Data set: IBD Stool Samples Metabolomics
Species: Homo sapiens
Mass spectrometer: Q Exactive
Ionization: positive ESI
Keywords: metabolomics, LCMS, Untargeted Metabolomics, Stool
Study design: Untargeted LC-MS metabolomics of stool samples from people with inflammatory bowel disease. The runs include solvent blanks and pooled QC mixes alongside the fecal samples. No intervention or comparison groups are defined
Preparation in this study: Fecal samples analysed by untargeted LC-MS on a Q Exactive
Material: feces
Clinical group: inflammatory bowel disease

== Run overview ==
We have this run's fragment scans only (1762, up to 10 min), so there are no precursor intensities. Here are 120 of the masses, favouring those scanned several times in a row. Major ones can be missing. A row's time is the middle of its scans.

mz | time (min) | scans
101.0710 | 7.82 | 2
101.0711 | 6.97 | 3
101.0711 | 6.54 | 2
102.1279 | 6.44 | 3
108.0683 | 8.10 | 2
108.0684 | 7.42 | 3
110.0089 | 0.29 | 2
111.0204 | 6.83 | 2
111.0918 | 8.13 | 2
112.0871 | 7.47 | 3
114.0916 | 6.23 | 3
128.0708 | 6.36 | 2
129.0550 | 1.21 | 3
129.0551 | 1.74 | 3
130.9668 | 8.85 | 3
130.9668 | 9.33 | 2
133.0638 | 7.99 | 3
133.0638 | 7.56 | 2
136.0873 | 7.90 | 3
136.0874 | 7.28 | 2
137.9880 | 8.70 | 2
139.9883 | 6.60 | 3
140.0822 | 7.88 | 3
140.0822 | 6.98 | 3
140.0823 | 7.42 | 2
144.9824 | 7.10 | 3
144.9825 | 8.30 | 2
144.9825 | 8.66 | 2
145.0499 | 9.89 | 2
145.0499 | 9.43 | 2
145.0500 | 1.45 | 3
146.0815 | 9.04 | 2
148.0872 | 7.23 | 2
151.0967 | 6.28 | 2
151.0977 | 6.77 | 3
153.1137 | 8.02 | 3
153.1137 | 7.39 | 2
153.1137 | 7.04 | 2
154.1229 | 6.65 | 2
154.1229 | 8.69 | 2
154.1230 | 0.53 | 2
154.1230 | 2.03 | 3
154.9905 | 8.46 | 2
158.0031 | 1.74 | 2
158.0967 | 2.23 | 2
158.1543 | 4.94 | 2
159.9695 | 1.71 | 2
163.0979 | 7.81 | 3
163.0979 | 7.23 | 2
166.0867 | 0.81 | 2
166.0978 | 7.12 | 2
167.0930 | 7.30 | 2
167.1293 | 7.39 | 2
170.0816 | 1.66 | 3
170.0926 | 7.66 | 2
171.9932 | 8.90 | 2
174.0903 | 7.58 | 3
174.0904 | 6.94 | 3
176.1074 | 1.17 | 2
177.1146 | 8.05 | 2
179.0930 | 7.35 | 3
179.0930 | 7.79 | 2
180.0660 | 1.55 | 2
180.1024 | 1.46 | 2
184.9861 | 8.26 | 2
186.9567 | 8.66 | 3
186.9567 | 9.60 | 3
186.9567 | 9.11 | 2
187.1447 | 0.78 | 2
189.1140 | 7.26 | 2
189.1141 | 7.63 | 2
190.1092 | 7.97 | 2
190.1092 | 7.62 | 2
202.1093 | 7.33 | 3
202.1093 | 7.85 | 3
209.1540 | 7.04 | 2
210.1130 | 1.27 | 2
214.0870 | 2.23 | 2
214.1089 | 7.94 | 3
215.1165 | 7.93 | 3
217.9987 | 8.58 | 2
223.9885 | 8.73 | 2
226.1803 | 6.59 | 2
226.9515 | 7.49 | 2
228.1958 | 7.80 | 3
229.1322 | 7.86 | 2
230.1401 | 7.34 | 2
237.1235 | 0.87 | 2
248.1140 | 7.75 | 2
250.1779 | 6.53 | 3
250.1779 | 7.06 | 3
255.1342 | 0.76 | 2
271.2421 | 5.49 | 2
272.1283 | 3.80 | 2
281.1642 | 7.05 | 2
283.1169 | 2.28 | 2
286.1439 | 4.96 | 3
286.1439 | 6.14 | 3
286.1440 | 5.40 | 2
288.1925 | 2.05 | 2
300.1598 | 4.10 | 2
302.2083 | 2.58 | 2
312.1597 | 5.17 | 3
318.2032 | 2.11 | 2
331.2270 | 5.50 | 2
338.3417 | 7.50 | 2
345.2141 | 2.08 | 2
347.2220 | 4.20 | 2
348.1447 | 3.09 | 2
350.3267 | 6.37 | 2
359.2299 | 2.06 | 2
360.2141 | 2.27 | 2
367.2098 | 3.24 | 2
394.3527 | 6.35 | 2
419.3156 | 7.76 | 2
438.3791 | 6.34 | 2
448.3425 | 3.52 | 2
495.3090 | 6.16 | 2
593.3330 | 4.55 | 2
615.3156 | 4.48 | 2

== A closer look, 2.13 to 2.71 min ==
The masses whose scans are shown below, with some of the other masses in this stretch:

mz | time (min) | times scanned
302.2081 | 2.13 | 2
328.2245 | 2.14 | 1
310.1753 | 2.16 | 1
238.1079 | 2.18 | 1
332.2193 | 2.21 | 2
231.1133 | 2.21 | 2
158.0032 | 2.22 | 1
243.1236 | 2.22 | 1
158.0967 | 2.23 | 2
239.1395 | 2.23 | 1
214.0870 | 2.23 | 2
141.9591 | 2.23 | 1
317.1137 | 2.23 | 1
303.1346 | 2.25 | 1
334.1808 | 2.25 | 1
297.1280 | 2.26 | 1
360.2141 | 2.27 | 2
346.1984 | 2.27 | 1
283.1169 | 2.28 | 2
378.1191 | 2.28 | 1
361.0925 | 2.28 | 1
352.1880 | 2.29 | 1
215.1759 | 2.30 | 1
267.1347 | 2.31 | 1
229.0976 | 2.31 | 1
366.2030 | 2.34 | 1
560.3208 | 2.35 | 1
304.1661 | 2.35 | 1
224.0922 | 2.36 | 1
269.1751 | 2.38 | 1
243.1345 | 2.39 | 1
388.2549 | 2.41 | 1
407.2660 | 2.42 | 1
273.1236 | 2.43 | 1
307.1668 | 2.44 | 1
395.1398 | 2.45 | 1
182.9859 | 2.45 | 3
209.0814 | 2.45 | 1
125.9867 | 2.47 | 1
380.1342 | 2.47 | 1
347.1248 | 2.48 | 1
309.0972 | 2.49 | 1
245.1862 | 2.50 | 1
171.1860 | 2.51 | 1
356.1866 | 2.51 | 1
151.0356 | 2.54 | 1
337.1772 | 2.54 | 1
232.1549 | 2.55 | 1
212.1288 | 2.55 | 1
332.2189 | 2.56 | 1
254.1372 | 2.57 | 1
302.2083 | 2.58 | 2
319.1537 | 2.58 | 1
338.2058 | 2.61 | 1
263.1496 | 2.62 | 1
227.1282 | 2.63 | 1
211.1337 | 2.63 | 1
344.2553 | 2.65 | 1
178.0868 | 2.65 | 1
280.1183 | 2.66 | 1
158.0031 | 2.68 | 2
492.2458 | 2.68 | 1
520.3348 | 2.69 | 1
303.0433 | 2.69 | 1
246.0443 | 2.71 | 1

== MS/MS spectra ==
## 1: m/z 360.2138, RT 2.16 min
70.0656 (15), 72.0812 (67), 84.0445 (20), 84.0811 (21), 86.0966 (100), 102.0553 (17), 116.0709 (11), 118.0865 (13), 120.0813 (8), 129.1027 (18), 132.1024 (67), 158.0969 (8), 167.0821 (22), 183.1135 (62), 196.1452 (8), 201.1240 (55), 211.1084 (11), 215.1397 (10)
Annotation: Tentatively Glu-Val-Leu, CC(C)CC(NC(=O)C(NC(=O)C(N)CCC(=O)O)C(C)C)C(=O)O or a related isomer (C16H29N3O6, [M+H]+).
Peaks: 215.1397 C10H19N2O3+ (C6H11NO3 lost); 211.1084 C10H15N2O3+ (C6H15NO3 lost); 201.1240 C9H17N2O3+ (C7H13NO3 lost); 196.1452 C10H18N3O+ (C6H12O5 lost); 183.1135 C9H15N2O2+ (C7H15NO4 lost); 167.0821 C8H11N2O2+ (C8H19NO4 lost); 158.0969 C11H12N+; 132.1024 C6H14NO2+; 129.1027 C6H13N2O+; 120.0813 C8H10N+; 118.0865 C5H12NO2+; 116.0709 C5H10NO2+; 102.0553 C4H8NO2+; 86.0966 C5H12N+; 84.0811 C5H10N+; 84.0445 C4H6NO+; 72.0812 C4H10N+; 70.0656 C4H8N+
Candidates for C16H29N3O6 [M+H]+, with the chance of each: 36% Glu-Val-Leu, CC(C)CC(NC(=O)C(NC(=O)C(N)CCC(=O)O)C(C)C)C(=O)O; 5% Glu-Val-Ile, CCC(C)C(NC(=O)C(NC(=O)C(N)CCC(=O)O)C(C)C)C(=O)O; 59% something else

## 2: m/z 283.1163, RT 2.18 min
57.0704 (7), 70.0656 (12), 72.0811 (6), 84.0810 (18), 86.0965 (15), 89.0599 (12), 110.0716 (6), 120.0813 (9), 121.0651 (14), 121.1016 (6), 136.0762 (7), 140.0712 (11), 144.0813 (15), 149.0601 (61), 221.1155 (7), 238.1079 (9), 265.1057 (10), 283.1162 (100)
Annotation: Precursor loses H2O to 265.1057. By mass alone: 144.0813 C10H10N+, 140.0712 C7H10NO2+, 136.0762 C8H10NO+, 121.1016 C9H13+, 121.0651 C8H9O+, 120.0813 C8H10N+, 110.0716 C5H8N3+, 89.0599 C4H9O2+, 86.0965 C5H12N+, 84.0810 C5H10N+, 72.0811 C4H10N+, 70.0656 C4H8N+, 57.0704 C4H9+. Commonly read as 89.0599 (polyethylene glycol unit), 86.0965 (leucine or isoleucine immonium), 84.0810 (lysine or pipecolate immonium), though other structures fit.

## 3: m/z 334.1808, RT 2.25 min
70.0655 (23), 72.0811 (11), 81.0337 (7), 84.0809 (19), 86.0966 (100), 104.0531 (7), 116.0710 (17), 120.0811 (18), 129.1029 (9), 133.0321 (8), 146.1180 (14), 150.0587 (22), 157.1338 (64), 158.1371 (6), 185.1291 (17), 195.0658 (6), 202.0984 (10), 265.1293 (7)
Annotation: Tentatively Ala-Leu-Met, CSCCC(NC(=O)C(CC(C)C)NC(=O)C(C)N)C(=O)O or a related isomer (C14H27N3O4S, [M+H]+).
Peaks: 202.0984 C11H12N3O+; 185.1291 C9H17N2O2+ (C5H11NO2S lost); 157.1338 C8H17N2O+ (C6H11NO3S lost); 150.0587 C5H12NO2S+ (C9H16N2O2 lost); 146.1180 C7H16NO2+ (C7H12N2O2S lost); 133.0321 C5H9O2S+; 129.1029 C6H13N2O+; 120.0811 C8H10N+; 116.0710 C5H10NO2+; 104.0531 C4H10NS+; 86.0966 C5H12N+; 84.0809 C5H10N+; 81.0337 C5H5O+; 72.0811 C4H10N+; 70.0655 C4H8N+
Candidates for C14H27N3O4S [M+H]+, with the chance of each: 20% Ala-Leu-Met, CSCCC(NC(=O)C(CC(C)C)NC(=O)C(C)N)C(=O)O; 12% Ala-Ile-Met, CCC(C)C(NC(=O)C(C)N)C(=O)NC(CCSC)C(=O)O; 68% something else

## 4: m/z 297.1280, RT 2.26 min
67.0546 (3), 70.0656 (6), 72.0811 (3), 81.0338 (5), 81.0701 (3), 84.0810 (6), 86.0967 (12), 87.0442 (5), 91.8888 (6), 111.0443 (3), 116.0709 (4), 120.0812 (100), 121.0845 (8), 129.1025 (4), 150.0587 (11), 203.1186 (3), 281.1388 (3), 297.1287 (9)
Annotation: [M+H]+ of C14H20N2O3S: H-Phe-Met-OH, CSCCC(NC(=O)C(N)Cc1ccccc1)C(=O)O, or an isomer much like it. Likely class: Carboxylic acids and derivatives.
Peaks: 297.1287 precursor; 150.0587 C5H12NO2S+ (C9H9NO lost); 120.0812 C8H10N+ (C6H11NO3S lost); 116.0709 C5H10NO2+ (C9H11NOS lost); 87.0442 C4H7O2+; 86.0967 C5H12N+; 84.0810 C5H10N+; 81.0338 C5H5O+; 70.0656 C4H8N+

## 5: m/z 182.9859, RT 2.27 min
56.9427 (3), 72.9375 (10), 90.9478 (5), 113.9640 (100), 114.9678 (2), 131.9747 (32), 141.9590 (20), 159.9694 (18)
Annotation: Likely inorganic or metal-containing ion.

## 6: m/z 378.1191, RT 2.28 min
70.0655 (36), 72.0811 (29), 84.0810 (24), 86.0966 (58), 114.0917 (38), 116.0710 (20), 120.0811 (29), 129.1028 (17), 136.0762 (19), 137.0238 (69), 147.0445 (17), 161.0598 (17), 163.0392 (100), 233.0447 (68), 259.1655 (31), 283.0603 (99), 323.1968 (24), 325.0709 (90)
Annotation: The ion is C18H20NO8+.
Peaks: 325.0709 C18H13O6+ (2 H2O + NH3 lost); 283.0603 C16H11O5+; 233.0447 C12H9O5+ (C6H11NO3 lost); 163.0392 C9H7O3+; 161.0598 C10H9O2+; 147.0445 C9H7O2+; 137.0238 C7H5O3+

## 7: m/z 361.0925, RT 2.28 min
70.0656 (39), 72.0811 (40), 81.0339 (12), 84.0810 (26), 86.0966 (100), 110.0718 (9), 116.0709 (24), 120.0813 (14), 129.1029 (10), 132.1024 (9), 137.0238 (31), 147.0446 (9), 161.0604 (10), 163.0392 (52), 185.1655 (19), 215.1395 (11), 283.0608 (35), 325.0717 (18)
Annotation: Precursor loses 2 H2O to 325.0717. By mass alone: 132.1024 C6H14NO2+, 129.1029 C6H13N2O+, 120.0813 C8H10N+, 116.0709 C5H10NO2+, 110.0718 C5H8N3+, 86.0966 C5H12N+, 84.0810 C5H10N+, 81.0339 C5H5O+, 72.0811 C4H10N+, 70.0656 C4H8N+. Commonly read as 86.0966 (leucine or isoleucine immonium), 84.0810 (lysine or pipecolate immonium), 70.0656 (proline immonium), though other structures fit.

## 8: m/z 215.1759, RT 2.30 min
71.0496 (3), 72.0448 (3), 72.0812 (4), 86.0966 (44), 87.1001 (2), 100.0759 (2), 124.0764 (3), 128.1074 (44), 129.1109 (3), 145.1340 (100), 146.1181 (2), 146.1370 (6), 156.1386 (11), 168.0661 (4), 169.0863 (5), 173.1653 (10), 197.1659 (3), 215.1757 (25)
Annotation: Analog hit: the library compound | CCC(=O)NCCCCCNC(C)=O | [M+H]+ | delta +14.0157 | +CH2. (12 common, 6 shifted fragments) Ion C11H23N2O2+, neutral C11H22N2O2. Likely change: one more CH2 (methylated form or homolog).
Peaks: 215.1757 precursor; 197.1659 C11H21N2O+ (H2O lost); 173.1653 C9H21N2O+ (C2H2O lost); 156.1386 C9H18NO+ (C2H5NO lost); 145.1340 C7H17N2O+ (C4H6O lost); 128.1074 C7H14NO+ (C4H9NO lost); 100.0759 C5H10NO+ (C6H13NO lost); 86.0966 C5H12N+ (C6H11NO2 lost); 72.0812 C4H10N+ (C7H13NO2 lost); 72.0448 C3H6NO+ (C8H17NO lost); 71.0496 C4H7O+ (C7H16N2O lost)

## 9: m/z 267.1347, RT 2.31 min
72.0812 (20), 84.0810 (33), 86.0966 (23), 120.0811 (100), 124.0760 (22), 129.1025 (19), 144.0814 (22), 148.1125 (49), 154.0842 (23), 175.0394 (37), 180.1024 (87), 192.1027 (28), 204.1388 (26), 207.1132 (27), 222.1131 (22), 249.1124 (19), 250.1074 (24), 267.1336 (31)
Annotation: Ion C13H19N2O4+, likely [M+H]+ of C13H18N2O4; structure open.
Peaks: 267.1336 precursor; 250.1074 C13H16NO4+ (NH3 lost); 222.1131 C12H16NO3+ (CH3NO lost); 207.1132 C11H15N2O2+ (C2H4O2 lost); 192.1027 C11H14NO2+ (C2H5NO2 lost); 180.1024 C10H14NO2+ (C3H5NO2 lost); 175.0394 C10H7O3+; 148.1125 C10H14N+ (C3H5NO4 lost); 144.0814 C10H10N+ (C3H9NO4 lost); 129.1025 C6H13N2O+ (C7H6O3 lost); 124.0760 C7H10NO+ (C6H9NO3 lost); 120.0811 C8H10N+ (C5H9NO4 lost); 86.0966 C5H12N+ (C8H7NO4 lost); 84.0810 C5H10N+ (C8H9NO4 lost); 72.0812 C4H10N+ (C9H9NO4 lost)

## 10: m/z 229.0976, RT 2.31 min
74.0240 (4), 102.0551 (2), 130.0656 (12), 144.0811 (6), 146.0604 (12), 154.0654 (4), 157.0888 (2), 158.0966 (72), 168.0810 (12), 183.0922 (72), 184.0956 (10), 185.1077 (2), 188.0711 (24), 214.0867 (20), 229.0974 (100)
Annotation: The ion is C13H13N2O2+.
Peaks: 229.0974 precursor; 188.0711 C11H10NO2+ (C2H3N lost); 183.0922 C12H11N2+ (CH2O2 lost); 168.0810 C12H10N+ (CH3NO2 lost); 158.0966 C11H12N+ (C2HNO2 lost); 154.0654 C11H8N+ (C2H5NO2 lost); 146.0604 C9H8NO+ (C4H5NO lost); 144.0811 C10H10N+ (C3H3NO2 lost); 130.0656 C9H8N+ (C4H5NO2 lost); 74.0240 C2H4NO2+ (C11H9N lost)

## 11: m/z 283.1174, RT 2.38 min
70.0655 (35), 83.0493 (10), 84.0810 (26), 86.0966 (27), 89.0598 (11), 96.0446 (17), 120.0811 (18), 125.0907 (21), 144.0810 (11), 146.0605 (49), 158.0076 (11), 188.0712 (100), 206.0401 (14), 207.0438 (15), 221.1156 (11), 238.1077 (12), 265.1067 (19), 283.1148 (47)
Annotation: Precursor loses H2O to 265.1067. By mass alone: 144.0810 C10H10N+, 120.0811 C8H10N+, 96.0446 C5H6NO+, 89.0598 C4H9O2+, 86.0966 C5H12N+, 84.0810 C5H10N+, 83.0493 C5H7O+, 70.0655 C4H8N+. Commonly read as 120.0811 (phenylalanine immonium), 86.0966 (leucine or isoleucine immonium), 84.0810 (lysine or pipecolate immonium), though other structures fit.

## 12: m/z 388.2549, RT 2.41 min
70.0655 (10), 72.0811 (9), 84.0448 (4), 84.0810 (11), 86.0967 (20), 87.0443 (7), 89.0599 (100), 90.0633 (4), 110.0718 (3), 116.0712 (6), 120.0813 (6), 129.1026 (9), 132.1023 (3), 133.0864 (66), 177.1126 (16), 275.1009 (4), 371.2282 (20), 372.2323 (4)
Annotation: The ion is C16H38NO9+.
Peaks: 371.2282 C16H35O9+ (NH3 lost); 177.1126 C8H17O4+; 133.0864 C6H13O3+; 89.0599 C4H9O2+; 87.0443 C4H7O2+

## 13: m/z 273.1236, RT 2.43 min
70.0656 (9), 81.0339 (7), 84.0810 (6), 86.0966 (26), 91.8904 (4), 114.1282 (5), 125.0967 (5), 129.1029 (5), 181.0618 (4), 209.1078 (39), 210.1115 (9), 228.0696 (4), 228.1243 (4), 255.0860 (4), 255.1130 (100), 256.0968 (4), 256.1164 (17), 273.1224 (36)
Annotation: Ion C15H17N2O3+, likely [M+H]+ of C15H16N2O3; structure open. Likely class: Carboxylic acids and derivatives.
Peaks: 273.1224 precursor; 256.0968 C15H14NO3+ (NH3 lost); 255.1130 C15H15N2O2+ (H2O lost); 209.1078 C14H13N2+ (CH2O2 + H2O lost); 125.0967 C8H13O+ (C7H4N2O2 lost); 86.0966 C5H12N+ (C10H5NO3 lost); 84.0810 C5H10N+ (C10H7NO3 lost); 81.0339 C5H5O+ (C10H12N2O2 lost); 70.0656 C4H8N+

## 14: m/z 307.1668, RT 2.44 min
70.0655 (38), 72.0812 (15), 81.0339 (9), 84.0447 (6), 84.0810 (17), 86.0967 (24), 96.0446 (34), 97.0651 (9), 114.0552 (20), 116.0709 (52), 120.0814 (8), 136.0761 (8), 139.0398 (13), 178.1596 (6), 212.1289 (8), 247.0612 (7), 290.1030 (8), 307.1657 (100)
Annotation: Ion C16H23N2O4+, likely [M+H]+ of C16H22N2O4; structure open. Likely class: Carboxylic acids and derivatives.
Peaks: 307.1657 precursor; 212.1289 C11H18NO3+ (C5H5NO lost); 178.1596 C12H20N+ (C4H3NO4 lost); 139.0398 C7H7O3+ (C9H16N2O lost); 136.0761 C8H10NO+ (C8H13NO3 lost); 120.0814 C8H10N+ (C8H13NO4 lost); 116.0709 C5H10NO2+ (C11H13NO2 lost); 114.0552 C5H8NO2+ (C11H15NO2 lost); 97.0651 C6H9O+; 96.0446 C5H6NO+; 86.0967 C5H12N+; 84.0810 C5H10N+; 84.0447 C4H6NO+; 81.0339 C5H5O+; 72.0812 C4H10N+; 70.0655 C4H8N+

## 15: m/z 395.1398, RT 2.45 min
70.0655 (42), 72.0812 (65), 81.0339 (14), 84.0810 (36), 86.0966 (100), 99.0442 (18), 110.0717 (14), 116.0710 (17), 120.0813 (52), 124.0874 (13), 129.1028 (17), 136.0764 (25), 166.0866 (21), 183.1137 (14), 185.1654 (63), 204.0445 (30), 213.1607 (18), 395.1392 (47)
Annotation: By mass alone: 136.0764 C8H10NO+, 129.1028 C6H13N2O+, 124.0874 C6H10N3+, 120.0813 C8H10N+, 116.0710 C5H10NO2+, 110.0717 C5H8N3+, 99.0442 C5H7O2+, 86.0966 C5H12N+, 84.0810 C5H10N+, 81.0339 C5H5O+, 72.0812 C4H10N+, 70.0655 C4H8N+. Commonly read as 136.0764 (tyrosine immonium), 120.0813 (phenylalanine immonium), 86.0966 (leucine or isoleucine immonium), though other structures fit.

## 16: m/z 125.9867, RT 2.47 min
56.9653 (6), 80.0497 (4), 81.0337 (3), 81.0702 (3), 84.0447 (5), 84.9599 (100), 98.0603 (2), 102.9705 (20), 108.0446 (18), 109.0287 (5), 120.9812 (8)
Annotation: Likely calcium adduct ion: CaC3H4NO2+.

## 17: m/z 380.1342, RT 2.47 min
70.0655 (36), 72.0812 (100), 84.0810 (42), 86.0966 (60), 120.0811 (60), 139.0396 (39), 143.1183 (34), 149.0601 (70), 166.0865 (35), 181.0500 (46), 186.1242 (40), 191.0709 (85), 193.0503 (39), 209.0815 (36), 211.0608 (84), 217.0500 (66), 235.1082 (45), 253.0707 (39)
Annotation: The ion is C18H22NO8+.
Peaks: 253.0707 C12H13O6+ (C6H9NO2 lost); 217.0500 C12H9O4+ (C6H13NO4 lost); 211.0608 C10H11O5+ (C8H11NO3 lost); 209.0815 C11H13O4+ (C7H9NO4 lost); 193.0503 C10H9O4+ (C8H13NO4 lost); 191.0709 C11H11O3+ (C7H11NO5 lost); 181.0500 C9H9O4+ (C9H13NO4 lost); 166.0865 C9H12NO2+; 149.0601 C9H9O2+; 139.0396 C7H7O3+

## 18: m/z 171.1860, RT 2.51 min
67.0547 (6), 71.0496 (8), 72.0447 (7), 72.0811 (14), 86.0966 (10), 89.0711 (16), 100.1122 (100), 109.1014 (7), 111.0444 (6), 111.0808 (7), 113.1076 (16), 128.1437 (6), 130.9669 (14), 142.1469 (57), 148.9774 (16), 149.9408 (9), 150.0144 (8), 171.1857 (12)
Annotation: Ion C10H23N2+, likely [M+H]+ of C10H22N2; structure open.
Peaks: 171.1857 precursor; 128.1437 C8H18N+ (C2H5N lost); 113.1076 C6H13N2+ (C4H10 lost); 100.1122 C6H14N+ (C4H9N lost); 86.0966 C5H12N+ (C5H11N lost); 72.0811 C4H10N+ (C6H13N lost); 67.0547 C5H7+
Candidates for C10H22N2 [M+H]+, with the chance of each: 17% N,N,N',N'-tetraethylethene-1,2-diamine, CCN(C=CN(CC)CC)CC; 83% something else

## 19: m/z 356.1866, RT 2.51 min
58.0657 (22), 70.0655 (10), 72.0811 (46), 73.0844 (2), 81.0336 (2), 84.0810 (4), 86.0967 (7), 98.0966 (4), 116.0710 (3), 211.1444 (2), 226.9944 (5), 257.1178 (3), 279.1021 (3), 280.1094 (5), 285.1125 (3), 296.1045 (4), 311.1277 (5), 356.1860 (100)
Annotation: The ion is C21H26NO4+.
Peaks: 356.1860 precursor; 311.1277 C19H19O4+ (C2H7N lost); 285.1125 C17H17O4+ (C4H9N lost); 280.1094 C18H16O3+•; 279.1021 C18H15O3+; 257.1178 C16H17O3+ (C5H9NO lost); 116.0710 C5H10NO2+; 98.0966 C6H12N+; 86.0967 C5H12N+; 84.0810 C5H10N+; 81.0336 C5H5O+; 72.0811 C4H10N+; 70.0655 C4H8N+; 58.0657 C3H8N+

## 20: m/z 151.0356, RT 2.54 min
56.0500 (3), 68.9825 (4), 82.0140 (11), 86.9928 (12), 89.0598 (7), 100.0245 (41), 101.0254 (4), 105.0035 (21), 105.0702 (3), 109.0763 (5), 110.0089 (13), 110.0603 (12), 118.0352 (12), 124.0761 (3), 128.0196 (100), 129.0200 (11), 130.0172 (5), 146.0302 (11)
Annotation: Likely magnesium adduct ion: MgC5H7N2O2+.

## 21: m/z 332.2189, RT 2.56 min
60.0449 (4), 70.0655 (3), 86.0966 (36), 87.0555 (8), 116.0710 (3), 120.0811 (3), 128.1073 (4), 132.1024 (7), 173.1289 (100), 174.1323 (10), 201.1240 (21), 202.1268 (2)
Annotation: Ion C15H30N3O5+, likely [M+H]+ of C15H29N3O5; structure open. Likely class: Carboxylic acids and derivatives.
Peaks: 201.1240 C9H17N2O3+ (C6H13NO2 lost); 173.1289 C8H17N2O2+ (C7H13NO3 lost); 132.1024 C6H14NO2+; 128.1073 C7H14NO+; 87.0555 C3H7N2O+; 86.0966 C5H12N+; 60.0449 C2H6NO+
Candidates for C15H29N3O5 [M+H]+, with the chance of each: 16% Ser-Ile-Ile, CCC(C)C(NC(=O)C(NC(=O)C(N)CO)C(C)CC)C(=O)O; 10% Ser-Ile-Leu, CCC(C)C(NC(=O)C(N)CO)C(=O)NC(CC(C)C)C(=O)O; 4% Ser-Leu-Leu, CC(C)CC(NC(=O)C(CC(C)C)NC(=O)C(N)CO)C(=O)O; 4% Ser-Leu-Ile, CCC(C)C(NC(=O)C(CC(C)C)NC(=O)C(N)CO)C(=O)O; 66% something else

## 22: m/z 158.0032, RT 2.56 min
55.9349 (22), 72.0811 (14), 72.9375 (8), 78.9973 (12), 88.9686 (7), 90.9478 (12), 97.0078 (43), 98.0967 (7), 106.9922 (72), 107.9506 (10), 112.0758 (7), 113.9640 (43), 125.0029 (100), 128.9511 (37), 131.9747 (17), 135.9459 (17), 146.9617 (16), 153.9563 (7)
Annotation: Unassigned.

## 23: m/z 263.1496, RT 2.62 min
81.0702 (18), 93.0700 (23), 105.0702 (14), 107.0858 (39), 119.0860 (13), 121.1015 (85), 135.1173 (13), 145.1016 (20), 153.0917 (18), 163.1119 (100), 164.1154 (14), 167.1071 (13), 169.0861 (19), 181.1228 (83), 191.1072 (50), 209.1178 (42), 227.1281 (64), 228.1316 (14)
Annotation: Ion C12H23O6+, likely [M+H]+ of C12H22O6; structure open.
Peaks: 227.1281 C12H19O4+ (2 H2O lost); 209.1178 C12H17O3+ (3 H2O lost); 191.1072 C12H15O2+; 181.1228 C11H17O2+; 169.0861 C9H13O3+; 167.1071 C10H15O2+; 163.1119 C11H15O+; 153.0917 C9H13O2+; 145.1016 C11H13+; 135.1173 C10H15+; 121.1015 C9H13+; 119.0860 C9H11+; 107.0858 C8H11+; 105.0702 C8H9+; 93.0700 C7H9+; 81.0702 C6H9+ (C6H14O6 lost)

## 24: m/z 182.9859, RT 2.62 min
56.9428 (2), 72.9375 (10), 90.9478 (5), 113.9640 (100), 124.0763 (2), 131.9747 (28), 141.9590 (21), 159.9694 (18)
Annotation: Likely inorganic or metal-containing ion.

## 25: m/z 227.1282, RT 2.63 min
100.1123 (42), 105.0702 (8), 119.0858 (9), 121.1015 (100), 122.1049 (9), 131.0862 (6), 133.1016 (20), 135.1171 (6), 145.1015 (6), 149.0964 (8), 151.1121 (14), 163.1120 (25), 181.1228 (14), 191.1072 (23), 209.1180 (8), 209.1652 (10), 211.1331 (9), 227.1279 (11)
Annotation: Appears at about the same time as scan 23, and the two masses fit one molecule, C12H22O6, as [M+H]+ there and [M+H-2H2O]+ here. So this ion is probably C12H19O4+.
Peaks: 227.1279 precursor; 209.1180 C12H17O3+ (H2O lost); 191.1072 C12H15O2+ (2 H2O lost); 181.1228 C11H17O2+ (CH2O2 lost); 163.1120 C11H15O+ (CH2O2 + H2O lost); 151.1121 C10H15O+ (C2H4O3 lost); 149.0964 C10H13O+ (C2H6O3 lost); 145.1015 C11H13+; 135.1171 C10H15+ (C2H4O4 lost); 133.1016 C10H13+ (C2H6O4 lost); 131.0862 C10H11+; 121.1015 C9H13+ (C3H6O4 lost); 119.0858 C9H11+ (C3H8O4 lost); 105.0702 C8H9+ (C4H10O4 lost)

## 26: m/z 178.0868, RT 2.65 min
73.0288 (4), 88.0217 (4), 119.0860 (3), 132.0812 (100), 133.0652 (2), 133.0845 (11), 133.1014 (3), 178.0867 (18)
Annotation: The ion is C10H12NO2+.
Peaks: 178.0867 precursor; 132.0812 C9H10N+ (CH2O2 lost)

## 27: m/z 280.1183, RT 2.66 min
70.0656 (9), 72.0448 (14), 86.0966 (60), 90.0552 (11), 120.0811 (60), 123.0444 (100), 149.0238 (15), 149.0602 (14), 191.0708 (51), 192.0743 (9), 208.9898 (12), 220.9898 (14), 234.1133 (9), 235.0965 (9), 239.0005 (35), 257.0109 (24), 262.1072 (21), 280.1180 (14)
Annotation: The ion is C14H18NO5+.
Peaks: 280.1180 precursor; 262.1072 C14H16NO4+ (H2O lost); 235.0965 C13H15O4+ (CH3NO lost); 234.1133 C13H16NO3+ (CH2O2 lost); 191.0708 C11H11O3+ (C3H7NO2 lost); 149.0602 C9H9O2+ (C5H9NO3 lost); 149.0238 C8H5O3+ (C6H13NO2 lost); 123.0444 C7H7O2+ (C7H11NO3 lost); 120.0811 C8H10N+ (C6H8O5 lost); 90.0552 C3H8NO2+ (C11H10O3 lost); 86.0966 C5H12N+ (C9H6O5 lost); 72.0448 C3H6NO+; 70.0656 C4H8N+

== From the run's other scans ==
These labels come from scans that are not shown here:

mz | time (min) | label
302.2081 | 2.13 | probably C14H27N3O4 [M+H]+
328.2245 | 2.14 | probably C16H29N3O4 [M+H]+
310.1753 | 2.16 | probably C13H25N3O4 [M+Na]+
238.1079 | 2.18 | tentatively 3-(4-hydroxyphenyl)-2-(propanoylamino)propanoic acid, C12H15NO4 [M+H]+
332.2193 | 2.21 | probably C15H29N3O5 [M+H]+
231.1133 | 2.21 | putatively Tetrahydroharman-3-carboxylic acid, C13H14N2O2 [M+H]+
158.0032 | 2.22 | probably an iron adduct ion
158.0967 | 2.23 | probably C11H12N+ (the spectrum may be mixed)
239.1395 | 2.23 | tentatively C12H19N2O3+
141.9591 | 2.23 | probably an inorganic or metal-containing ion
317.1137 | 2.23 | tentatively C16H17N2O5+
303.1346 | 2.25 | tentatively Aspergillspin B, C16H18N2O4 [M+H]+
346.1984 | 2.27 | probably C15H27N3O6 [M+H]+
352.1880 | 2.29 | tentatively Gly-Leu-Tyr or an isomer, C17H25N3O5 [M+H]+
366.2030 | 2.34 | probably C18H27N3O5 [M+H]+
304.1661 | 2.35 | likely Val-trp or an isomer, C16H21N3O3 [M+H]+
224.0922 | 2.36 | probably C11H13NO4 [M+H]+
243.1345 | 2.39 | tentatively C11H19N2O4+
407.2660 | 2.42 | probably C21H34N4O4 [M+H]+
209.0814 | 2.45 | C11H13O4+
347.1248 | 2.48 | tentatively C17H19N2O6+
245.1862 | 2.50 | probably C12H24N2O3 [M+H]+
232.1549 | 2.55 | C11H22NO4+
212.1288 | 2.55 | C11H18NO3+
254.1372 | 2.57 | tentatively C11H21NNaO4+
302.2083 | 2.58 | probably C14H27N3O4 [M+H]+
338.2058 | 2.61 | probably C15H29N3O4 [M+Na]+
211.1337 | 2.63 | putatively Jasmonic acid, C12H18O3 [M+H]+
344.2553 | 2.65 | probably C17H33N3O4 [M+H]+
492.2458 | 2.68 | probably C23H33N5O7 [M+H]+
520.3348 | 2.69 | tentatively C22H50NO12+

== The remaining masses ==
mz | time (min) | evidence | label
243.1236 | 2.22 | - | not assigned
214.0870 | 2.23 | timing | probably [M+H-NH3]+ of the molecule that gives 231.1133 (putatively Tetrahydroharman-3-carboxylic acid)
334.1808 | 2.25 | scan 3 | tentatively Ala-Leu-Met or an isomer, C14H27N3O4S [M+H]+
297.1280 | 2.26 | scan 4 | H-Phe-Met-OH or an isomer, C14H20N2O3S [M+H]+
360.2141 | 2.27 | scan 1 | tentatively Glu-Val-Leu or an isomer, C16H29N3O6 [M+H]+
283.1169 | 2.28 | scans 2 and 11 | not assigned
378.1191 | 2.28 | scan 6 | C18H20NO8+
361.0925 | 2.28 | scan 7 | not assigned
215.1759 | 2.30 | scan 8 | probably C11H22N2O2 [M+H]+
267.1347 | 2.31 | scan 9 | probably C13H18N2O4 [M+H]+
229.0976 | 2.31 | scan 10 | C13H13N2O2+
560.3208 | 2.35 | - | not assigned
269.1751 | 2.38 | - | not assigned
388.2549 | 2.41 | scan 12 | C16H38NO9+
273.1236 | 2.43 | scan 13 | probably C15H16N2O3 [M+H]+
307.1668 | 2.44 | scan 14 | probably C16H22N2O4 [M+H]+
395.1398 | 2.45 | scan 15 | not assigned
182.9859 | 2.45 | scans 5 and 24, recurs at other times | probably an inorganic or metal-containing ion (perhaps background, or a peak's tail)
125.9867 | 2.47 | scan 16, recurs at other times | probably a calcium adduct ion (perhaps background, or a peak's tail)
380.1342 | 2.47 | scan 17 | C18H22NO8+
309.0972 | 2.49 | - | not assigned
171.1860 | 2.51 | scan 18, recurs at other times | probably C10H22N2 [M+H]+ (perhaps background, or a peak's tail)
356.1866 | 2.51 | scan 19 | C21H26NO4+
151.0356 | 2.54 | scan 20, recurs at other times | probably a magnesium adduct ion (perhaps background, or a peak's tail)
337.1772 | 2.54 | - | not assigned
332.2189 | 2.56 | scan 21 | probably C15H29N3O5 [M+H]+
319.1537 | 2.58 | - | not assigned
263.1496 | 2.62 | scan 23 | probably C12H22O6 [M+H]+
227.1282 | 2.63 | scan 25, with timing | probably [M+H-2H2O]+ of the molecule that gives 263.1496 (C12H22O6)
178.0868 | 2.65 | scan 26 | C10H12NO2+
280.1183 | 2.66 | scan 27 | C14H18NO5+
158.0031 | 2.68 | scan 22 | not assigned
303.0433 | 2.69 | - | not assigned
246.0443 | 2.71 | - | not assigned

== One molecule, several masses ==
- At 2.21 min, 2 masses probably come from one molecule, putatively Tetrahydroharman-3-carboxylic acid (C13H14N2O2): 231.1133 [M+H]+ and 214.0870 [M+H-NH3]+.
- At 2.62 min, 2 masses probably come from one molecule, C12H22O6: 263.1496 [M+H]+ and 227.1282 [M+H-2H2O]+.